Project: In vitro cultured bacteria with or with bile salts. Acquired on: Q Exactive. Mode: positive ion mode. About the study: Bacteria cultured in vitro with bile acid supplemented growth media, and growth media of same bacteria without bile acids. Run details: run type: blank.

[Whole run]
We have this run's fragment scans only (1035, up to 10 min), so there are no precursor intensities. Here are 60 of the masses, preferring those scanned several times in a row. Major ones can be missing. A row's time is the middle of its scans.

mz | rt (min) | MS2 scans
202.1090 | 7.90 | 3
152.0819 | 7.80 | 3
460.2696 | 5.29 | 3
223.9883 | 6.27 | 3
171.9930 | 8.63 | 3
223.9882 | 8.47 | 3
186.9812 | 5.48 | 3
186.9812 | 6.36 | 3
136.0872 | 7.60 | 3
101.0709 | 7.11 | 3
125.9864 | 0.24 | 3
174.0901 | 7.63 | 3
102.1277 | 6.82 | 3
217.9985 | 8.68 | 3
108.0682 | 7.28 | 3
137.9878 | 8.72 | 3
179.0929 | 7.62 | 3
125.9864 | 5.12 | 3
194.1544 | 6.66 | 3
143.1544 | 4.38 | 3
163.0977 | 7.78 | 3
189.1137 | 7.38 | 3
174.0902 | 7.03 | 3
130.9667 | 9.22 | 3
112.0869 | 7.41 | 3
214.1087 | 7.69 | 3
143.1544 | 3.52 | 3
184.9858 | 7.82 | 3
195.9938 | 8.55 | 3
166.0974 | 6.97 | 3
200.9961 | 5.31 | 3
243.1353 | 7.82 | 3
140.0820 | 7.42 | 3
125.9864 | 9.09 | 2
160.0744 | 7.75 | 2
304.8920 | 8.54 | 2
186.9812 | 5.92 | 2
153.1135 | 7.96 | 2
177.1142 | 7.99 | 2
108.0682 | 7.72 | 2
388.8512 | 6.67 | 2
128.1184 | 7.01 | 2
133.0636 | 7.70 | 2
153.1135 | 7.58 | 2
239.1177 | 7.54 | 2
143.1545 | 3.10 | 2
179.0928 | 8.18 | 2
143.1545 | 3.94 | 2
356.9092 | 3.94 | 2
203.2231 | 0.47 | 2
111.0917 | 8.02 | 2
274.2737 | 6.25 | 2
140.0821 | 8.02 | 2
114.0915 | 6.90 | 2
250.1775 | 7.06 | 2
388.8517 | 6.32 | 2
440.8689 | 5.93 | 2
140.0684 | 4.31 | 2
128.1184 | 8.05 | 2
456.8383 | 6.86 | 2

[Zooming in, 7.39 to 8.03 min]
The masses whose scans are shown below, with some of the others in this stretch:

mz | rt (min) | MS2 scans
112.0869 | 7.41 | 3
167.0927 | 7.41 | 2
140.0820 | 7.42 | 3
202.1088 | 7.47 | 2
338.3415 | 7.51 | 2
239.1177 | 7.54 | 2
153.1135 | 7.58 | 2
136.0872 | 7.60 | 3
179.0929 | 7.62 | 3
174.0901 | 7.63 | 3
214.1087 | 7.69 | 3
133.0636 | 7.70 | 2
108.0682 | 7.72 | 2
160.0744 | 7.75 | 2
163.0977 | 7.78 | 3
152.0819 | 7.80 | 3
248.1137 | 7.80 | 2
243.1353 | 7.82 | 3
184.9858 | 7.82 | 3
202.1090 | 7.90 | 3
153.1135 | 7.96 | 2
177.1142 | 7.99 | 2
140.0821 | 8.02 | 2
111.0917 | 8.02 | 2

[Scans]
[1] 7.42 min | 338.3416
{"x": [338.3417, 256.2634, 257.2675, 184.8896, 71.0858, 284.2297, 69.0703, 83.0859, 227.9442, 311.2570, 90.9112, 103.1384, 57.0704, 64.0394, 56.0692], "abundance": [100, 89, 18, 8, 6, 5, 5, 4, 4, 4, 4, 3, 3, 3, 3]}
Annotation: C22H44NO+; most likely C22H43NO as [M+H]+. No structure assigned. This scan alone may not settle the call. Confidence 0.72.
Chance of each structure for C22H43NO [M+H]+: N-cyclohexylhexadecanamide, CCCCCCCCCCCCCCCC(=O)NC1CCCCC1 0.17; other 0.83
Peaks: 338.3417 precursor; 256.2634 C16H34NO+ (loss of C6H10); 83.0859 C6H11+; 71.0858 C5H11+; 69.0703 C5H9+

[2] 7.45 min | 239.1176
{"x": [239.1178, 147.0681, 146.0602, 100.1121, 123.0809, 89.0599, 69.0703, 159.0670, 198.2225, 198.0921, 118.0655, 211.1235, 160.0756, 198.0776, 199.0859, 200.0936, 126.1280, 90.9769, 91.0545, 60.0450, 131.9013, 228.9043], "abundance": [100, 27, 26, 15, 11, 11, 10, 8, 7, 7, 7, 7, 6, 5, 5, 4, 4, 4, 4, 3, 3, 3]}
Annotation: Tentative composition C15H15N2O+. This scan alone may not settle the call. Confidence 0.89.
Peaks: 239.1178 precursor; 211.1235 C14H15N2+ (loss of CO); 199.0859 C12H11N2O+ (loss of C3H4); 198.0921 C13H12NO+ (loss of C2H3N); 160.0756 C10H10NO+ (loss of C5H5N); 147.0681 C9H9NO+•; 146.0602 C9H8NO+ (loss of C6H7N); 123.0809 C8H11O+; 118.0655 C8H8N+; 91.0545 C7H7+; 69.0703 C5H9+; 60.0450 C2H6NO+

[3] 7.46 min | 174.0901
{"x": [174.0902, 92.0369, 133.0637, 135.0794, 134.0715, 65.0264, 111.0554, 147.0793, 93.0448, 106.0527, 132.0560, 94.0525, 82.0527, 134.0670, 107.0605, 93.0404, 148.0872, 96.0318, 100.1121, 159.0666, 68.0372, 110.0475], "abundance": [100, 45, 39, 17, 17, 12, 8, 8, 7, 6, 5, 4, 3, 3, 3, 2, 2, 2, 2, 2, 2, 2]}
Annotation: Neutral losses: HCN to 147.0793. Small ions: 134.0715 C7H8N3+, 132.0560 C7H6N3+, 107.0605 C6H7N2+.

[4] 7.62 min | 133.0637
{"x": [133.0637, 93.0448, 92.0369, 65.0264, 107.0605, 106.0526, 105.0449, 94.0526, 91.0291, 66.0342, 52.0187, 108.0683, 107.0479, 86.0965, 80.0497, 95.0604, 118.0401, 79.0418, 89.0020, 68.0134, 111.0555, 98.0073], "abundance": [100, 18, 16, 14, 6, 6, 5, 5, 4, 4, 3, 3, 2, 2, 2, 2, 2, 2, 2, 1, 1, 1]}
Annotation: Neutral losses: HCN to 106.0526. Small ions: 118.0401 C6H4N3+, 105.0449 C6H5N2+, 93.0448 C5H5N2+, 91.0291 C5H3N2+, 86.0965 C5H12N+, 66.0342 C4H4N+.

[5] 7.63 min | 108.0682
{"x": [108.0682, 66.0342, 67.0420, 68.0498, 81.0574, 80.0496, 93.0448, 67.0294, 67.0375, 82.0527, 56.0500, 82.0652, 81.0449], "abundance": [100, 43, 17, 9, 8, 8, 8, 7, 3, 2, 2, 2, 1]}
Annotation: Neutral losses: HCN to 81.0574. Small ions: 93.0448 C5H5N2+, 80.0496 C5H6N+, 68.0498 C4H6N+, 67.0294 C3H3N2+, 66.0342 C4H4N+.

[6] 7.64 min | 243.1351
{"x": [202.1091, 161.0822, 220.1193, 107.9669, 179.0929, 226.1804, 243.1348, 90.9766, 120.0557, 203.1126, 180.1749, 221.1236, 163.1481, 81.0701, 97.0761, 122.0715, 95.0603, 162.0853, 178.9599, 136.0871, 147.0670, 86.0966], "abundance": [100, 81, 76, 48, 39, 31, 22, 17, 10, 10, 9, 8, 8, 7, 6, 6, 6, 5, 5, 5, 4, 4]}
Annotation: Ion formula C12H15N6+; adduct and structure open. This ion alone may not settle the call.

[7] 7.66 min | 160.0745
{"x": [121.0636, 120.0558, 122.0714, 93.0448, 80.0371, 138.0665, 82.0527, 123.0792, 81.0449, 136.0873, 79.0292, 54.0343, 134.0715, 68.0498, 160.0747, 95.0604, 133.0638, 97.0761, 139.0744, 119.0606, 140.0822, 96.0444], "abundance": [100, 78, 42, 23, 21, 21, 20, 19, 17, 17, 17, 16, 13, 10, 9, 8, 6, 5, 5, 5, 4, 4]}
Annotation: Small ions: 120.0558 C6H6N3+, 119.0606 C7H7N2+, 97.0761 C5H9N2+, 93.0448 C5H5N2+, 68.0498 C4H6N+, 54.0343 C3H4N+.

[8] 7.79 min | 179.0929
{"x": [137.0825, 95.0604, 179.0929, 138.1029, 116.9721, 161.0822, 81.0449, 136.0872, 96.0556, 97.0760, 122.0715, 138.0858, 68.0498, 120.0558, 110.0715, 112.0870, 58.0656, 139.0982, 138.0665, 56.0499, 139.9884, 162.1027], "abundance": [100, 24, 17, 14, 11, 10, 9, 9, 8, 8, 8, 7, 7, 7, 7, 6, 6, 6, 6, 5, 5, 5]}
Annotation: C8H11N4O+; most likely C8H10N4O as [M+H]+. No structure assigned. Confidence 0.84.
Peaks: 179.0929 precursor; 161.0822 C8H9N4+ (loss of H2O); 138.0665 C6H8N3O+ (loss of C2H3N); 137.0825 C6H9N4+ (loss of C2H2O); 136.0872 C7H10N3+ (loss of HNCO); 122.0715 C6H8N3+ (loss of C2H3NO); 120.0558 C6H6N3+ (loss of C2H5NO); 112.0870 C5H10N3+ (loss of C3HNO); 110.0715 C5H8N3+ (loss of C3H3NO); 97.0760 C5H9N2+ (loss of C3H2N2O); 96.0556 C4H6N3+ (loss of C4H5NO); 95.0604 C5H7N2+ (loss of C3H4N2O); 81.0449 C4H5N2+ (loss of C4H6N2O); 68.0498 C4H6N+; 58.0656 C3H8N+; 56.0499 C3H6N+

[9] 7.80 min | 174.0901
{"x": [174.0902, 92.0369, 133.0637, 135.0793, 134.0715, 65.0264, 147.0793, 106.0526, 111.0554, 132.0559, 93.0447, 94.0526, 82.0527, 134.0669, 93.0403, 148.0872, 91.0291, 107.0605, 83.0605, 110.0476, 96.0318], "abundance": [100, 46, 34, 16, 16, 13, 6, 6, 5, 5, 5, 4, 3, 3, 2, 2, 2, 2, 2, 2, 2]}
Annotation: Neutral losses: HCN to 147.0793. Small ions: 134.0715 C7H8N3+, 132.0559 C7H6N3+.

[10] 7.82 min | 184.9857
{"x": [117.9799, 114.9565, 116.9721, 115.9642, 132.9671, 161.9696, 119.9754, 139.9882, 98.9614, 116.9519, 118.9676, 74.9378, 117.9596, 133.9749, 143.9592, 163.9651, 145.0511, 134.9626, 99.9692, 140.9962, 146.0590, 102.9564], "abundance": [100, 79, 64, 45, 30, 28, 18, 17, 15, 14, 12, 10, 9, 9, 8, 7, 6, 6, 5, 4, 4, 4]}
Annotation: Reads as inorganic or metal-containing ion. Confidence 0.80.

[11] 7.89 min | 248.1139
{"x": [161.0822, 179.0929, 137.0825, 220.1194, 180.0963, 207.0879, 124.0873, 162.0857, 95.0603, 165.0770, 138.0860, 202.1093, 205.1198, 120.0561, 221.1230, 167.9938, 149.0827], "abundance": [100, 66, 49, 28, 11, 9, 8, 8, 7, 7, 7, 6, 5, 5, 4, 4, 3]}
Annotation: Tentative composition C11H14N5O2+. Confidence 0.61.
Peaks: 220.1194 C10H14N5O+ (loss of CO); 207.0879 C9H11N4O2+ (loss of C2H3N); 202.1093 C10H12N5+ (loss of CH2O2); 179.0929 C8H11N4O+ (loss of C3H3NO); 165.0770 C7H9N4O+ (loss of C4H5NO); 161.0822 C8H9N4+ (loss of C3H5NO2); 137.0825 C6H9N4+; 124.0873 C6H10N3+; 120.0561 C6H6N3+; 95.0603 C5H7N2+

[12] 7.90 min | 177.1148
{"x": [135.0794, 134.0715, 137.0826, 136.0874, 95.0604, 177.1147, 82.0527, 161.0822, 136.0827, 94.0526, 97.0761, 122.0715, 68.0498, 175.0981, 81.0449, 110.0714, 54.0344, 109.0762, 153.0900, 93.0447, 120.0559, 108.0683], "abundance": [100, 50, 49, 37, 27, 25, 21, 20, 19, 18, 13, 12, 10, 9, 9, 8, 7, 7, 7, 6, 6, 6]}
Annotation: Small ions: 161.0822 C8H9N4+, 137.0826 C6H9N4+, 136.0874 C7H10N3+, 134.0715 C7H8N3+, 122.0715 C6H8N3+, 120.0559 C6H6N3+, 110.0714 C5H8N3+, 109.0762 C6H9N2+, 97.0761 C5H9N2+, 95.0604 C5H7N2+, 93.0447 C5H5N2+, 81.0449 C4H5N2+, 68.0498 C4H6N+, 54.0344 C3H4N+.

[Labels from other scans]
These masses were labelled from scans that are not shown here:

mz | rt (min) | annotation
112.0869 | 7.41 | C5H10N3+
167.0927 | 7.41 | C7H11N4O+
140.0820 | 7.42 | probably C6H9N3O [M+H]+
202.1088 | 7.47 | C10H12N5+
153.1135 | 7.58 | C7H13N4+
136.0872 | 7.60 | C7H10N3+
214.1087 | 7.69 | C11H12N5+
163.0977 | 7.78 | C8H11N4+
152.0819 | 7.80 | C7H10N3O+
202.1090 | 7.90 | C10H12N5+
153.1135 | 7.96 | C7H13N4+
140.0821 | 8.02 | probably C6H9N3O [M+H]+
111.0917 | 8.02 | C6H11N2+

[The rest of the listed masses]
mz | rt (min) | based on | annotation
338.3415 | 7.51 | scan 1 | probably C22H43NO [M+H]+
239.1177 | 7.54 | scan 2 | tentatively C15H15N2O+
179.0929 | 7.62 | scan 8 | probably C8H10N4O [M+H]+
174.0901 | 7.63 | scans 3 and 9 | no label
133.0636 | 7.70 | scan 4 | no label
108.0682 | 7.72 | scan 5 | no label
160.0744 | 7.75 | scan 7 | no label
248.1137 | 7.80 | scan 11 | tentatively C11H14N5O2+
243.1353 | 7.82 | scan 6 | probably C12H15N6+
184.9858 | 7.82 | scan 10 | probably an inorganic or metal-containing ion
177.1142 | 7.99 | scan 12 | no label